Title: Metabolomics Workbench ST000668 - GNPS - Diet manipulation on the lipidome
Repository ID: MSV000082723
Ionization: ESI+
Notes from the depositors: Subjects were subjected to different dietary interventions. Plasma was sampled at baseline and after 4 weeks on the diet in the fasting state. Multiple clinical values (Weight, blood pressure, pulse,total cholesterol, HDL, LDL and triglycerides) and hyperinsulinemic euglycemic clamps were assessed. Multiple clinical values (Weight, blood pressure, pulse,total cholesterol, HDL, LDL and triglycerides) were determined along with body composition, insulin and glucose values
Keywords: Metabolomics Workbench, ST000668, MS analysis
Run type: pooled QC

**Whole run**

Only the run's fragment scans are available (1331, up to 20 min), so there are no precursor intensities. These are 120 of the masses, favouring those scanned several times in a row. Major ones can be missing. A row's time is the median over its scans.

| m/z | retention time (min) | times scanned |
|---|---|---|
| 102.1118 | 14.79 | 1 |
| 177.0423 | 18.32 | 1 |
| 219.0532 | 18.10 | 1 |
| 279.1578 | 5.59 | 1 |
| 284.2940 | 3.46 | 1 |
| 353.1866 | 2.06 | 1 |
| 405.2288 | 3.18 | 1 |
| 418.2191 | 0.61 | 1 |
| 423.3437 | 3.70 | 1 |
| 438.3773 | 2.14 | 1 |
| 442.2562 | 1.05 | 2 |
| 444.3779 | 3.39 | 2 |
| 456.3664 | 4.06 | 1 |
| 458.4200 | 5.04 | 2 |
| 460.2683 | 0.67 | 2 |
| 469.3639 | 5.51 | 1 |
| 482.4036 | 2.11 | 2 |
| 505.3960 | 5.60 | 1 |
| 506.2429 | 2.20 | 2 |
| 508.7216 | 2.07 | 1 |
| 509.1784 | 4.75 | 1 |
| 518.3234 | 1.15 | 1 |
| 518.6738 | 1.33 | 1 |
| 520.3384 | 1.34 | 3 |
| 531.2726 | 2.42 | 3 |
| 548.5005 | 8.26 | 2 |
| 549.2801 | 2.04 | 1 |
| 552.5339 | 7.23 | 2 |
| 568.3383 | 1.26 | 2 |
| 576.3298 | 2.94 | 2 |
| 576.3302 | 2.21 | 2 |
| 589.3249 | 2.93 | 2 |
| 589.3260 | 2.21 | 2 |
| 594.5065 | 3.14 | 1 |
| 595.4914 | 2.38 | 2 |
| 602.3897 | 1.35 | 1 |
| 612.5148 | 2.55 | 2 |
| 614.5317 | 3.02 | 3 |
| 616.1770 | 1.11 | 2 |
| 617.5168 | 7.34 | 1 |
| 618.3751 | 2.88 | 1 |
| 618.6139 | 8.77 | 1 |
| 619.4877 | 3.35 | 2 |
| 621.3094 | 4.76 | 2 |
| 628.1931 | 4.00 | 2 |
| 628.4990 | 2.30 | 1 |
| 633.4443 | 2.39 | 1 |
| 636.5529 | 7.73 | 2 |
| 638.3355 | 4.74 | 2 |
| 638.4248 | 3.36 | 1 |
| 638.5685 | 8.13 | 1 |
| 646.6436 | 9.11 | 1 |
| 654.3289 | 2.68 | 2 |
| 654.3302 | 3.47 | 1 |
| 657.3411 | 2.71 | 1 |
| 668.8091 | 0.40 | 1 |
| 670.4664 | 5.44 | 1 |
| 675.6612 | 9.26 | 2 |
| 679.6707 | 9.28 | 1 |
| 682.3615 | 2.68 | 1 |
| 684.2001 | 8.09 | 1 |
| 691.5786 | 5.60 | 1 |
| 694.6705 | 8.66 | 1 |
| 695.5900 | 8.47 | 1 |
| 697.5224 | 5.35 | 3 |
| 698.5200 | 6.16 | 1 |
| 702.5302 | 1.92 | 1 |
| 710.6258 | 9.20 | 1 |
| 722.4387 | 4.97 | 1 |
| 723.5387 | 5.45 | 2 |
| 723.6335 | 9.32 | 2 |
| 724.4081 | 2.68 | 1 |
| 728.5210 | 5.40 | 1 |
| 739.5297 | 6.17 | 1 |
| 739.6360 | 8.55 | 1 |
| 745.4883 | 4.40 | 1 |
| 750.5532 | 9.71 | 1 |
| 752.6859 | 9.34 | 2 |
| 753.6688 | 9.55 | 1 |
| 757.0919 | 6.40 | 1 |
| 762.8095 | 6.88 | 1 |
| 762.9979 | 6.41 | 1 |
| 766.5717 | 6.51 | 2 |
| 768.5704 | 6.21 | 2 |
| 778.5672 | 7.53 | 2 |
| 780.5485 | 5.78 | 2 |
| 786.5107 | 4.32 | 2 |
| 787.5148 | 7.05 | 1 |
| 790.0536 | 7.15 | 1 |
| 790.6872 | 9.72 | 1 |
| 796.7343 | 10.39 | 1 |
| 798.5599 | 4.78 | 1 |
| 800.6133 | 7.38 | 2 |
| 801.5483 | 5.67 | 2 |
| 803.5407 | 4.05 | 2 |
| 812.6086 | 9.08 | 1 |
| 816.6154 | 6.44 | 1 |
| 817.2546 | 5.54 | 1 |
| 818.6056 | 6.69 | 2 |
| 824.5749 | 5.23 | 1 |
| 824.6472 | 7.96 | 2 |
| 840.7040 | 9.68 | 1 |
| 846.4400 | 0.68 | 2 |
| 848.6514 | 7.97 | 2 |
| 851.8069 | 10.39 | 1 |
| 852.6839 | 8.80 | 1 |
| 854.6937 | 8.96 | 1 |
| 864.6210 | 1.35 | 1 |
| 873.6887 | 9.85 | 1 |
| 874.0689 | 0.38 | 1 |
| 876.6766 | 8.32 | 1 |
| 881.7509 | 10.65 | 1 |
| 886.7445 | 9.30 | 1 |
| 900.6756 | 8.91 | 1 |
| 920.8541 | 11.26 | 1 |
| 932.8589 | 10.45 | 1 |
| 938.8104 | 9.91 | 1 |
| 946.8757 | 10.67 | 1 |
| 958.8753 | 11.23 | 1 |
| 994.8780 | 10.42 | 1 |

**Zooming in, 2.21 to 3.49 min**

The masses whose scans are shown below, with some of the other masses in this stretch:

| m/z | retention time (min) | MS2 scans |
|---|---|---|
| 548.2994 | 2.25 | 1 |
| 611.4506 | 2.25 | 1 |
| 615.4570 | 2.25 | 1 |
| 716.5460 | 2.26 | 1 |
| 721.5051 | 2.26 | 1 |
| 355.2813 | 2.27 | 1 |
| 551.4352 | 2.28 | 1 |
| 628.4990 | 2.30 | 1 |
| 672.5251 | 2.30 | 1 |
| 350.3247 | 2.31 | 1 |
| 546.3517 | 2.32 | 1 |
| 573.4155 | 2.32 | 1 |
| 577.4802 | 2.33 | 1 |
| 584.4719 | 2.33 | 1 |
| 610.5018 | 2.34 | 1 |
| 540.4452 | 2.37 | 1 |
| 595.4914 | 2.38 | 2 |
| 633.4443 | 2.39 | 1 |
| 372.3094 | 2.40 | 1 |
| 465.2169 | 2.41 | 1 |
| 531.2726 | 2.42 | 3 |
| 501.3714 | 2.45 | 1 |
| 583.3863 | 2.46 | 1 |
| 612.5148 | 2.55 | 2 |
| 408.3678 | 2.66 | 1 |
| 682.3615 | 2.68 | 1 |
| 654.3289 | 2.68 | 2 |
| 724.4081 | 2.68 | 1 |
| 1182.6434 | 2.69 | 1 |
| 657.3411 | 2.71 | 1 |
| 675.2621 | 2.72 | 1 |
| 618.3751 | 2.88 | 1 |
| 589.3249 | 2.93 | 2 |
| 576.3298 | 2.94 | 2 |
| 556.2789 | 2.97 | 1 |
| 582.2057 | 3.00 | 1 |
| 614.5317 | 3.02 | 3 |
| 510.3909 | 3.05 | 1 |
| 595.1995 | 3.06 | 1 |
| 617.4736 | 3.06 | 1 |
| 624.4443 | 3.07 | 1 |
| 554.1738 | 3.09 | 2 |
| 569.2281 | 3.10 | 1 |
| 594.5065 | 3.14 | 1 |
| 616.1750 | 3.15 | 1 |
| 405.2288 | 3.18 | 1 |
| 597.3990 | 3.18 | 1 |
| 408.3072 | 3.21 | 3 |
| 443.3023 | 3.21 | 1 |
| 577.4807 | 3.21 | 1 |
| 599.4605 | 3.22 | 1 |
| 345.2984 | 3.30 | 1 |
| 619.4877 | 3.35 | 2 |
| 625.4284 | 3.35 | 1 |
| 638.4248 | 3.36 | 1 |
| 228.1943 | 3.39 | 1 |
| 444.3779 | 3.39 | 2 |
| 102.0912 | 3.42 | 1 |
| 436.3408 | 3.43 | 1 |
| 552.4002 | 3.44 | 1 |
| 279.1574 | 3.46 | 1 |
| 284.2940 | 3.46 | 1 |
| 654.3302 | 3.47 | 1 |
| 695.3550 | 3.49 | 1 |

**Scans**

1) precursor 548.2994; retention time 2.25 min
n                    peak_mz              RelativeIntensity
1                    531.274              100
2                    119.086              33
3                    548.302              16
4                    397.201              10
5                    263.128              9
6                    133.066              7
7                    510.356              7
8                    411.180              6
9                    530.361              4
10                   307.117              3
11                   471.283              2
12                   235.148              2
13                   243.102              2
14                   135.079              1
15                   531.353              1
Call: Likely formula C33H38O6 ([M+NH4]+, ion C33H42NO6+). (p = 0.90).
Peaks:
m/z 548.302 C33H42NO6+ precursor
m/z 531.274 C33H39O6+ (loss of NH3)
m/z 411.180 C24H27O6+ (loss of C9H15N)
m/z 397.201 C24H29O5+ (loss of C9H13NO)
m/z 263.128 C15H19O4+
m/z 133.066 C9H9O+
m/z 119.086 C9H11+

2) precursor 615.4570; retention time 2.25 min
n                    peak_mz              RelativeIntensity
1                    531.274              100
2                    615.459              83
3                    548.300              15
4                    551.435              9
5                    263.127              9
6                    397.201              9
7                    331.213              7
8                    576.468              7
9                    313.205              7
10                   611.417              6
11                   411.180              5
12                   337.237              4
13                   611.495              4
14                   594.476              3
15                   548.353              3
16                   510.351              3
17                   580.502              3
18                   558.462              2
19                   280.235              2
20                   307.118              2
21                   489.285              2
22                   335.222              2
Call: Best ion formula, uncertain: C36H64NaO6+. Another ion of the same compound would help confirm this. Some main peaks are unassigned, so the spectrum may be mixed.

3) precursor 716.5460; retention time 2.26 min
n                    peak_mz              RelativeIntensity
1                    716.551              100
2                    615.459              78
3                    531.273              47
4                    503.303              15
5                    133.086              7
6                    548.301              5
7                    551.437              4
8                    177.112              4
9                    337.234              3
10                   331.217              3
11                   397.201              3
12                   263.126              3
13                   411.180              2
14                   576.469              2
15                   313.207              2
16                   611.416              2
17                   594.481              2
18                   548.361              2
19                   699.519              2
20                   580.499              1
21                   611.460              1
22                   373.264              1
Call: Best ion formula, uncertain: C36H78NO12+. A better scan would help confirm this.

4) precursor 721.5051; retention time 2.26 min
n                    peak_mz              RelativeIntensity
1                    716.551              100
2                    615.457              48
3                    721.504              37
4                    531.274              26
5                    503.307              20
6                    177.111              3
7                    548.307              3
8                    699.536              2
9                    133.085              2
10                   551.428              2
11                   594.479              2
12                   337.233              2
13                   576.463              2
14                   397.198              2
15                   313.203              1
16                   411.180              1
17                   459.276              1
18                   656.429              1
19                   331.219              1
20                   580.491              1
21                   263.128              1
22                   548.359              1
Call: Best ion formula, uncertain: C36H74NaO12+. Another ion of the same compound would help confirm this. Some main peaks are unassigned, so the spectrum may be mixed.

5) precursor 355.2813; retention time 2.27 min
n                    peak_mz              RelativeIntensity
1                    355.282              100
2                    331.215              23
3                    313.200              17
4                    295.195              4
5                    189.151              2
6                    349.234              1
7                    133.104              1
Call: The ion is C19H40NaO4+. Another ion of the same compound would help confirm this.

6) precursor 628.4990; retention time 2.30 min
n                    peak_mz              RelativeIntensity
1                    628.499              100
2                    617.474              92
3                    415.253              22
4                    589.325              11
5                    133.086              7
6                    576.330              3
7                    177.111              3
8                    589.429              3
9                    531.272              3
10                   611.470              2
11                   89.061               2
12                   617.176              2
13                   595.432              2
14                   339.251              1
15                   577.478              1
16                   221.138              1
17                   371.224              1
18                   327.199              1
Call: Likely formula C32H66O10 ([M+NH4]+, ion C32H70NO10+).

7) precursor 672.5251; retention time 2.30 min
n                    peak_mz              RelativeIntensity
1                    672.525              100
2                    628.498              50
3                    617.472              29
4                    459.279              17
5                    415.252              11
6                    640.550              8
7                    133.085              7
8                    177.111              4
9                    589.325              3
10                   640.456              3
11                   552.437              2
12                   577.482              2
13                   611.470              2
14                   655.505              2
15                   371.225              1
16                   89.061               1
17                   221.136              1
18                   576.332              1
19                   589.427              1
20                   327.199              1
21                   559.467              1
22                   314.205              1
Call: Best ion formula, uncertain: C34H74NO11+. A better scan would help confirm this.

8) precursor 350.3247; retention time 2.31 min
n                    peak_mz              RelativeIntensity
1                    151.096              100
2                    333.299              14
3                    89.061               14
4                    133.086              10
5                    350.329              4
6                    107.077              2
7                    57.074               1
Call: [M+NH4]+ of C19H40O4; a weak lead is 2-[2-(2-tridecoxyethoxy)ethoxy]ethanol, CCCCCCCCCCCCCOCCOCCOCCO or something close to it. (p = 0.51). Likely class: Organooxygen compounds.
Peaks:
m/z 350.329 C19H44NO4+ precursor
m/z 333.299 C19H41O4+ (loss of NH3)
m/z 151.096 C6H15O4+ (loss of C13H29N)

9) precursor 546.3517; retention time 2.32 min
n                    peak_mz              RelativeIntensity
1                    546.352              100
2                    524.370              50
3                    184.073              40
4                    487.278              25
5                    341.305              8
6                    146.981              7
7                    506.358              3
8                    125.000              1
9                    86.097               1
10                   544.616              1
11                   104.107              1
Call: The ion is C26H54NNaO7P+. (p = 1.00).
Peaks:
m/z 546.352 C26H54NNaO7P+ precursor
m/z 487.278 C23H45NaO7P+ (loss of C3H9N)
m/z 341.305 C21H41O3+
m/z 146.981 C2H5NaO4P+

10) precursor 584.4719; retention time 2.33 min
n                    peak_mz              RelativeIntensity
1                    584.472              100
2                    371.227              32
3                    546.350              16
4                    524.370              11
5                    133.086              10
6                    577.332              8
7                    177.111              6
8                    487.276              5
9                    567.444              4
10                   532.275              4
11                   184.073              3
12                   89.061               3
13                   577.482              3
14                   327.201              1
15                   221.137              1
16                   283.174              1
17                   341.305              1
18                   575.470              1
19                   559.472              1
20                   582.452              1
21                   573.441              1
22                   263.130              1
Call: [M+NH4]+ of C30H62O9; a weak lead is CCCCCCCCCCCCCCOCCOCCOCCOCCOCCOCCOCCOCCO or something close to it. (p = 0.51). Likely class: Organooxygen compounds.
Peaks:
m/z 584.472 C30H66NO9+ precursor
m/z 567.444 C30H63O9+ (loss of NH3)
m/z 371.227 C16H35O9+
m/z 327.201 C14H31O8+
m/z 221.137 C10H21O5+
m/z 177.111 C8H17O4+
m/z 133.086 C6H13O3+
Ranked candidates for C30H62O9 [M+NH4]+:
CCCCCCCCCCCCCCOCCOCCOCCOCCOCCOCCOCCOCCO: 42%
CCCCCCCCCCCCC(C)OCCOCCOCCOCCOCCOCCOCCOCCO (in silico): 5%
none of these: 53%

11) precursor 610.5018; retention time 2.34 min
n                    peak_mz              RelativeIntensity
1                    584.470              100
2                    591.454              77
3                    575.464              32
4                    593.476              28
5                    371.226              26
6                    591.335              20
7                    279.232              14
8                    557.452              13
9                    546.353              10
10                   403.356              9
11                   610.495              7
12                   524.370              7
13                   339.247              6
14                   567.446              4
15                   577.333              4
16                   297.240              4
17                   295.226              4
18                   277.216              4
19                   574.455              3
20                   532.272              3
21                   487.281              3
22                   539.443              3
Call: Likely formula C36H64O6 ([M+NH4]+, ion C36H68NO6+). Some main peaks are unassigned, so the spectrum may be mixed.

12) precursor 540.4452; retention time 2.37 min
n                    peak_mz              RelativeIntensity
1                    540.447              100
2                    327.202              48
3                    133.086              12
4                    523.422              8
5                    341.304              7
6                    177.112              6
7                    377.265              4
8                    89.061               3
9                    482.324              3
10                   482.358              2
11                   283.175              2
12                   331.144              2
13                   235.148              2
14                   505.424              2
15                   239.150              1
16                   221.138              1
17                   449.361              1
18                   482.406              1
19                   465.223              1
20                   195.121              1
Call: Likely formula C28H58O8 ([M+NH4]+, ion C28H62NO8+). (p = 0.85).
Peaks:
m/z 540.447 C28H62NO8+ precursor
m/z 523.422 C28H59O8+ (loss of NH3)
m/z 327.202 C14H31O8+
m/z 283.175 C12H27O7+
Ranked candidates for C28H58O8 [M+NH4]+:
CCCCCCCCCCCCCCOCCOCCOCCOCCOCCOCCOCCO: 26%
CCCCCCCCCCCCC(C)OCCOCCOCCOCCOCCOCCOCCO (in silico): 6%
none of these: 68%

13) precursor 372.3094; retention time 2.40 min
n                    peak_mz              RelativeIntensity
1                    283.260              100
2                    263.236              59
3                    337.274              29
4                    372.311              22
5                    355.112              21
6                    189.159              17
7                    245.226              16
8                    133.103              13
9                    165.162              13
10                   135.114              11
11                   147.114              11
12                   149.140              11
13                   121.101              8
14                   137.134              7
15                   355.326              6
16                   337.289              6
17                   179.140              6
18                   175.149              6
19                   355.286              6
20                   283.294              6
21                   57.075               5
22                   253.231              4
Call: The ion is C21H42NO4+.

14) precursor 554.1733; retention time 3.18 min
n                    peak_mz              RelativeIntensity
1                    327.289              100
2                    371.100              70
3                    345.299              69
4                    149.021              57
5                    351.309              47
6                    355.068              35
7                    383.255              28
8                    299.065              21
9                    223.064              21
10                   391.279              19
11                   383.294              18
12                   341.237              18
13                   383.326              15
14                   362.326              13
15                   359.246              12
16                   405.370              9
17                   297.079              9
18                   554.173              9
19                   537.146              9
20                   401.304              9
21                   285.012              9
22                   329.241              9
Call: Likely siloxane background ion. (p = 0.61)

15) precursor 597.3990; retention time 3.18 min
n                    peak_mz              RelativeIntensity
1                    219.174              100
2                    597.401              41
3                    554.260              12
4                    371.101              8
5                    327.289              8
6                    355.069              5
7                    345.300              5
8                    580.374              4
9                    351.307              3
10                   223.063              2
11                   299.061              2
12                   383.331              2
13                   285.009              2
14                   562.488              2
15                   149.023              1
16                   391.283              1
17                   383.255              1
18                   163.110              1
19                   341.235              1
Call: [M+NH4]+ of C34H49N3O5; best candidate, uncertain: Cn1c(=O)n(Cc2cc(C(C)(C)C)c(O)c(C(C)(C)C)c2)c(=O)n(Cc2cc(C(C)(C)C)c(O)c(C(C)(C)C)c2)c1=O. A better scan would help confirm this. (p = 0.59).
Peaks:
m/z 597.401 C34H53N4O5+ precursor
m/z 327.289 C20H39O3+
m/z 219.174 C15H23O+
Ranked candidates for C34H49N3O5 [M+NH4]+:
Cn1c(=O)n(Cc2cc(C(C)(C)C)c(O)c(C(C)(C)C)c2)c(=O)n(Cc2cc(C(C)(C)C)c(O)c(C(C)(C)C)c2)c1=O: 59%
none of these: 41%

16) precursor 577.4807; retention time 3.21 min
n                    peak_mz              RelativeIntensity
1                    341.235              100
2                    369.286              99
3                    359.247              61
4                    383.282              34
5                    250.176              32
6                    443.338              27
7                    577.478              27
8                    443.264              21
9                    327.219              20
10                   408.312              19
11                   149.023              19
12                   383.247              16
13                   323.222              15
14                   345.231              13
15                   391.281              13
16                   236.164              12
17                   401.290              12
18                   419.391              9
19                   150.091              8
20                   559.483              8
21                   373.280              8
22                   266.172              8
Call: Best ion formula, uncertain: C36H65O5+. A better scan would help confirm this.

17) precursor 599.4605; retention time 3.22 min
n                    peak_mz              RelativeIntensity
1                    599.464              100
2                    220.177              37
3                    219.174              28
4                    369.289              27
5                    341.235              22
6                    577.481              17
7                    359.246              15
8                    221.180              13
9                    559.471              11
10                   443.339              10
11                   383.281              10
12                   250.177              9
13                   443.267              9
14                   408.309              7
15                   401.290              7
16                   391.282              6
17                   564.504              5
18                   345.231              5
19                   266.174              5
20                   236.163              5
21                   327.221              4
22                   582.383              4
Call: Best ion formula, uncertain: C36H64NaO5+. Another ion of the same compound would help confirm this.

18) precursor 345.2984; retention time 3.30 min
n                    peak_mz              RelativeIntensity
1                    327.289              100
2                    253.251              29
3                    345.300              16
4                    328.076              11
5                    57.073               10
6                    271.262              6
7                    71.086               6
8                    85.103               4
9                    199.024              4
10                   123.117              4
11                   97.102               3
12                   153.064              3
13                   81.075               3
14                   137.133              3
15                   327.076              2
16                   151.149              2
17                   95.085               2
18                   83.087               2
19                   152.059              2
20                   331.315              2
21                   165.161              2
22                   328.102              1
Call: A weak lead: MG 17:0, C20H40O4, [M+H]+. (p = 0.62).
Peaks:
m/z 345.300 C20H41O4+ precursor
m/z 327.289 C20H39O3+ (loss of H2O)
m/z 271.262 C17H35O2+ (loss of C3H6O2)
m/z 253.251 C17H33O+ (loss of C3H8O3)
m/z 71.086 C5H11+

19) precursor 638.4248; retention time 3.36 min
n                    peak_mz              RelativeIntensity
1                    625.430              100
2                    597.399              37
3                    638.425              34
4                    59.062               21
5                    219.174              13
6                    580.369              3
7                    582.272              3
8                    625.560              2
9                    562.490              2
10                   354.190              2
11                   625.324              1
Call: Best ion formula, uncertain: C36H56N5O5+. Another ion of the same compound would help confirm this. Some main peaks are unassigned, so the spectrum may be mixed.

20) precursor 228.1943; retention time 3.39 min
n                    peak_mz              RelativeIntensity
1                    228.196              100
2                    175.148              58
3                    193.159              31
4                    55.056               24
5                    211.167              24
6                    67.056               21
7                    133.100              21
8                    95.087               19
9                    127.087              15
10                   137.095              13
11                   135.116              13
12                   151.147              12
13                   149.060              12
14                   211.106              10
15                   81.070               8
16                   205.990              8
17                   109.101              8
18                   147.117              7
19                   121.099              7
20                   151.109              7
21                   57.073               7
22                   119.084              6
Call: Likely formula C13H25NO2 ([M+H]+, ion C13H26NO2+). (p = 0.93).
Peaks:
m/z 228.196 C13H26NO2+ precursor
m/z 193.159 C13H21O+ (loss of H2O + NH3)
m/z 175.148 C13H19+ (loss of 2 H2O + NH3)
m/z 151.147 C11H19+ (loss of C2H7NO2)
m/z 147.117 C11H15+
m/z 135.116 C10H15+
m/z 133.100 C10H13+
m/z 109.101 C8H13+ (loss of C5H13NO2)
m/z 95.087 C7H11+ (loss of C6H15NO2)
m/z 81.070 C6H9+ (loss of C7H17NO2)
Ranked candidates for C13H25NO2 [M+H]+:
13-aminotridec-8-enoic acid, NCCCCC=CCCCCCCC(=O)O: 52%
1-(heptan-2-ylamino)cyclopentane-1-carboxylic acid, CCCCCC(C)NC1(C(=O)O)CCCC1: 3%
none of these: 45%

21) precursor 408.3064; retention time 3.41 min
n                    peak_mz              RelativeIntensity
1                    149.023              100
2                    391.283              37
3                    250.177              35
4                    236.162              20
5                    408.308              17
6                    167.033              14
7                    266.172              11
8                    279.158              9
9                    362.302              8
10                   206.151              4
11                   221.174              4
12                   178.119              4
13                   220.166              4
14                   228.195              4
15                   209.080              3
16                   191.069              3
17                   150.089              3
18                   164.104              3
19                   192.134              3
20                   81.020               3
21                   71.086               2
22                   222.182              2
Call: Likely formula C24H38O4 ([M+NH4]+, ion C24H42NO4+). (p = 0.85). Likely class: Benzene and substituted derivatives.
Peaks:
m/z 408.308 C24H42NO4+ precursor
m/z 391.283 C24H39O4+ (loss of NH3)
m/z 279.158 C16H23O4+ (loss of C8H19N)
m/z 221.174 C11H25O4+ (loss of C13H17N)
m/z 167.033 C8H7O4+
m/z 149.023 C8H5O3+

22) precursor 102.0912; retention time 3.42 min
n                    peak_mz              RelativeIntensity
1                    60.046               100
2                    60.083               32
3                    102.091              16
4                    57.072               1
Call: Best ion formula, uncertain: C5H12NO+. Some main peaks are unassigned, so the spectrum may be mixed.

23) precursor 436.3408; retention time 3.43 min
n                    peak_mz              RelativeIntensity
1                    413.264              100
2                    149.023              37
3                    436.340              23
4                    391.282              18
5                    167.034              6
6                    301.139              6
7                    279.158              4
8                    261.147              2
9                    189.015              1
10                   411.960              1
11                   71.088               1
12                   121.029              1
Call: The ion is C26H46NO4+. A better scan would help confirm this. Some main peaks are unassigned, so the spectrum may be mixed.

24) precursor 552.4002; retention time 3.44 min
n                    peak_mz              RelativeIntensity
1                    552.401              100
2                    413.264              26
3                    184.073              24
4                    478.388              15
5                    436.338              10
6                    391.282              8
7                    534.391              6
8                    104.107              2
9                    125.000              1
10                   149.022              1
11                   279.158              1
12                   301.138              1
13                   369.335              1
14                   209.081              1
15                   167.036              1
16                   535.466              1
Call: lysophosphatidylcholine; LPC 20:0; C28H58NO7P; [M+H]+.
Peaks:
m/z 552.401 C28H59NO7P+ precursor
m/z 534.391 C28H57NO6P+ (loss of H2O)
m/z 413.264 C19H42O7P+ (loss of C9H17N)
m/z 279.158 C16H23O4+
m/z 184.073 C5H15NO4P+
m/z 125.000 C2H6O4P+
m/z 104.107 C5H14NO+

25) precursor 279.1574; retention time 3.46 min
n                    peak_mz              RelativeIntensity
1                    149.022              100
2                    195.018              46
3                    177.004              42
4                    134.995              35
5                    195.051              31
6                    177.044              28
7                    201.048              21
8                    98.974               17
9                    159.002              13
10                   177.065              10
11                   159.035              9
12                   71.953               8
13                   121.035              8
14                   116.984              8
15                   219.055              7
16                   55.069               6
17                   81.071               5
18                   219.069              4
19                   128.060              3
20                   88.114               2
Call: Likely formula C16H22O4 ([M+H]+, ion C16H23O4+). Some main peaks are unassigned, so the spectrum may be mixed.

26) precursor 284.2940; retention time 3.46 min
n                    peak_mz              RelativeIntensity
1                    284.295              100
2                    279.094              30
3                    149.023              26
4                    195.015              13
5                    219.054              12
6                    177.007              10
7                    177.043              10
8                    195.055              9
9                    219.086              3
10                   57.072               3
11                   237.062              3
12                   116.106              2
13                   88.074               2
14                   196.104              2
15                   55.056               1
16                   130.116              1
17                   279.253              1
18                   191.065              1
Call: The ion is C18H38NO+. Some main peaks are unassigned, so the spectrum may be mixed.

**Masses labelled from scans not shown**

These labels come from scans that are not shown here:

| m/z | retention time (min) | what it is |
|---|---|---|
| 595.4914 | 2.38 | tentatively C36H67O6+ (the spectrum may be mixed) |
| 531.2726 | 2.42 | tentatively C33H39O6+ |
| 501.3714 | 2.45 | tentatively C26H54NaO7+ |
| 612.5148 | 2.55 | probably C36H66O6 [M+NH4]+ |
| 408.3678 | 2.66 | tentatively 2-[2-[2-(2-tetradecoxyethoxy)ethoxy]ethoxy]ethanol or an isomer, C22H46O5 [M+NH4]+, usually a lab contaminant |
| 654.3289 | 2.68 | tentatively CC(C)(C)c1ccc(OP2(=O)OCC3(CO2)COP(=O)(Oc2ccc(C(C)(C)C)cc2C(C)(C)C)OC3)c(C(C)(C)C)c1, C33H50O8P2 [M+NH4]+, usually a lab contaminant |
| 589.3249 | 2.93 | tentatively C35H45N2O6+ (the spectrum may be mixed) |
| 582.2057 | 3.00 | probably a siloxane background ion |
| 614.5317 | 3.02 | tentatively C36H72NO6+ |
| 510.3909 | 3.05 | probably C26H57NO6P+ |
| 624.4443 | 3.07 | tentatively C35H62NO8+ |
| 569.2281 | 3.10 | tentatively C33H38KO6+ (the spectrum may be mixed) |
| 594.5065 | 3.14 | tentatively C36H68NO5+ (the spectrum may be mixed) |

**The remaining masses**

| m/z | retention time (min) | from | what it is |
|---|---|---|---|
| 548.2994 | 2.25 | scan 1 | probably C33H38O6 [M+NH4]+ |
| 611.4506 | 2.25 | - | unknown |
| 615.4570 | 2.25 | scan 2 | tentatively C36H64NaO6+ (the spectrum may be mixed) |
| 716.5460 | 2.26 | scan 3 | tentatively C36H78NO12+, in a PEG-type series, so probably a contaminant |
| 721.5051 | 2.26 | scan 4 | tentatively C36H74NaO12+ (the spectrum may be mixed) |
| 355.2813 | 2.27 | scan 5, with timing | probably [M+Na]+ of the molecule that gives 350.3247 (tentatively 2-[2-(2-tridecoxyethoxy)ethoxy]ethanol or an isomer), usually a lab contaminant |
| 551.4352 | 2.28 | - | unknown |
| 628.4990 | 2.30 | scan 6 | probably C32H66O10 [M+NH4]+, in a PEG-type series, so probably a contaminant |
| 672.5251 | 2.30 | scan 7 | tentatively C34H74NO11+, in a PEG-type series, so probably a contaminant |
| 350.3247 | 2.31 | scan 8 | tentatively 2-[2-(2-tridecoxyethoxy)ethoxy]ethanol or an isomer, C19H40O4 [M+NH4]+, usually a lab contaminant |
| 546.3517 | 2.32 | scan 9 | C26H54NNaO7P+ |
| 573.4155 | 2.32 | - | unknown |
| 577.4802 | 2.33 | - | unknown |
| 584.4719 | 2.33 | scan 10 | tentatively CCCCCCCCCCCCCCOCCOCCOCCOCCOCCOCCOCCOCCO or an isomer, C30H62O9 [M+NH4]+, usually a lab contaminant |
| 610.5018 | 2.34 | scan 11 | probably C36H64O6 [M+NH4]+ (the spectrum may be mixed) |
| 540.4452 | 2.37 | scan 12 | probably C28H58O8 [M+NH4]+, in a PEG-type series, so probably a contaminant |
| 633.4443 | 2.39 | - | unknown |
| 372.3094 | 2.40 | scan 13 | probably C21H42NO4+ |
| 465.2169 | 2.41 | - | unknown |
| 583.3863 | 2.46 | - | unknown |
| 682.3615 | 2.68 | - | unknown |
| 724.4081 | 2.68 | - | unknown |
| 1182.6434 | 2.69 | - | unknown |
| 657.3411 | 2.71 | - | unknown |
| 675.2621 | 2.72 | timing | probably [M+K]+ of the molecule that gives 654.3289 (C33H50O8P2), usually a lab contaminant |
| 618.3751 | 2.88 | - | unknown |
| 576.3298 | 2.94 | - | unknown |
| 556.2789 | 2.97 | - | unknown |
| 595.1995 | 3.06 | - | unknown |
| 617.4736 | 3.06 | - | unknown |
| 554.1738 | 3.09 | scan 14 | probably a siloxane background ion |
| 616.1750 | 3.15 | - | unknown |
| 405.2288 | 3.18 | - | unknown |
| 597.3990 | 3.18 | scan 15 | tentatively Cn1c(=O)n(Cc2cc(C(C)(C)C)c(O)c(C(C)(C)C)c2)c(=O)n(Cc2cc(C(C)(C)C)c(O)c(C(C)(C)C)c2)c1=O, C34H49N3O5 [M+NH4]+, usually a lab contaminant |
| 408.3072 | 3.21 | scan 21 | probably C24H38O4 [M+NH4]+ |
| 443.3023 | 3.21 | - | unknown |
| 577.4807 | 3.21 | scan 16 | tentatively C36H65O5+ |
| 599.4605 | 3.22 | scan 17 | tentatively C36H64NaO5+ |
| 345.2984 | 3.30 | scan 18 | tentatively MG 17:0, C20H40O4 [M+H]+ |
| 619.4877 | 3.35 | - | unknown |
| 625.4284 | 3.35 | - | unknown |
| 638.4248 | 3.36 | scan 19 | tentatively C36H56N5O5+ (the spectrum may be mixed) |
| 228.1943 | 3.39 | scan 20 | probably C13H25NO2 [M+H]+ |
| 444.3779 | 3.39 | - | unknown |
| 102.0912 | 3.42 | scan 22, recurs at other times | tentatively C5H12NO+ (the spectrum may be mixed) (perhaps background, or a peak's tail) |
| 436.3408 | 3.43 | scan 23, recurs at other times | probably C26H46NO4+ (the spectrum may be mixed) (perhaps background, or a peak's tail) |
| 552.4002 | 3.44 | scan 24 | LPC 20:0, C28H58NO7P [M+H]+ |
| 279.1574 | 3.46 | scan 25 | probably C16H22O4 [M+H]+ (the spectrum may be mixed) |
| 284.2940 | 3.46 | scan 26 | probably C18H38NO+ (the spectrum may be mixed) |
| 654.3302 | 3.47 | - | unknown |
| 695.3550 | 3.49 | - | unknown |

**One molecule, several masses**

- At 2.31 min, 2 masses probably come from one molecule, tentatively 2-[2-(2-tridecoxyethoxy)ethoxy]ethanol or an isomer (C19H40O4), usually a lab contaminant: 350.3247 [M+NH4]+ and 355.2813 [M+Na]+.
- At 2.68 min, 2 masses probably come from one molecule, tentatively CC(C)(C)c1ccc(OP2(=O)OCC3(CO2)COP(=O)(Oc2ccc(C(C)(C)C)cc2C(C)(C)C)OC3)c(C(C)(C)C)c1 (C33H50O8P2), usually a lab contaminant: 654.3289 [M+NH4]+ and 675.2621 [M+K]+.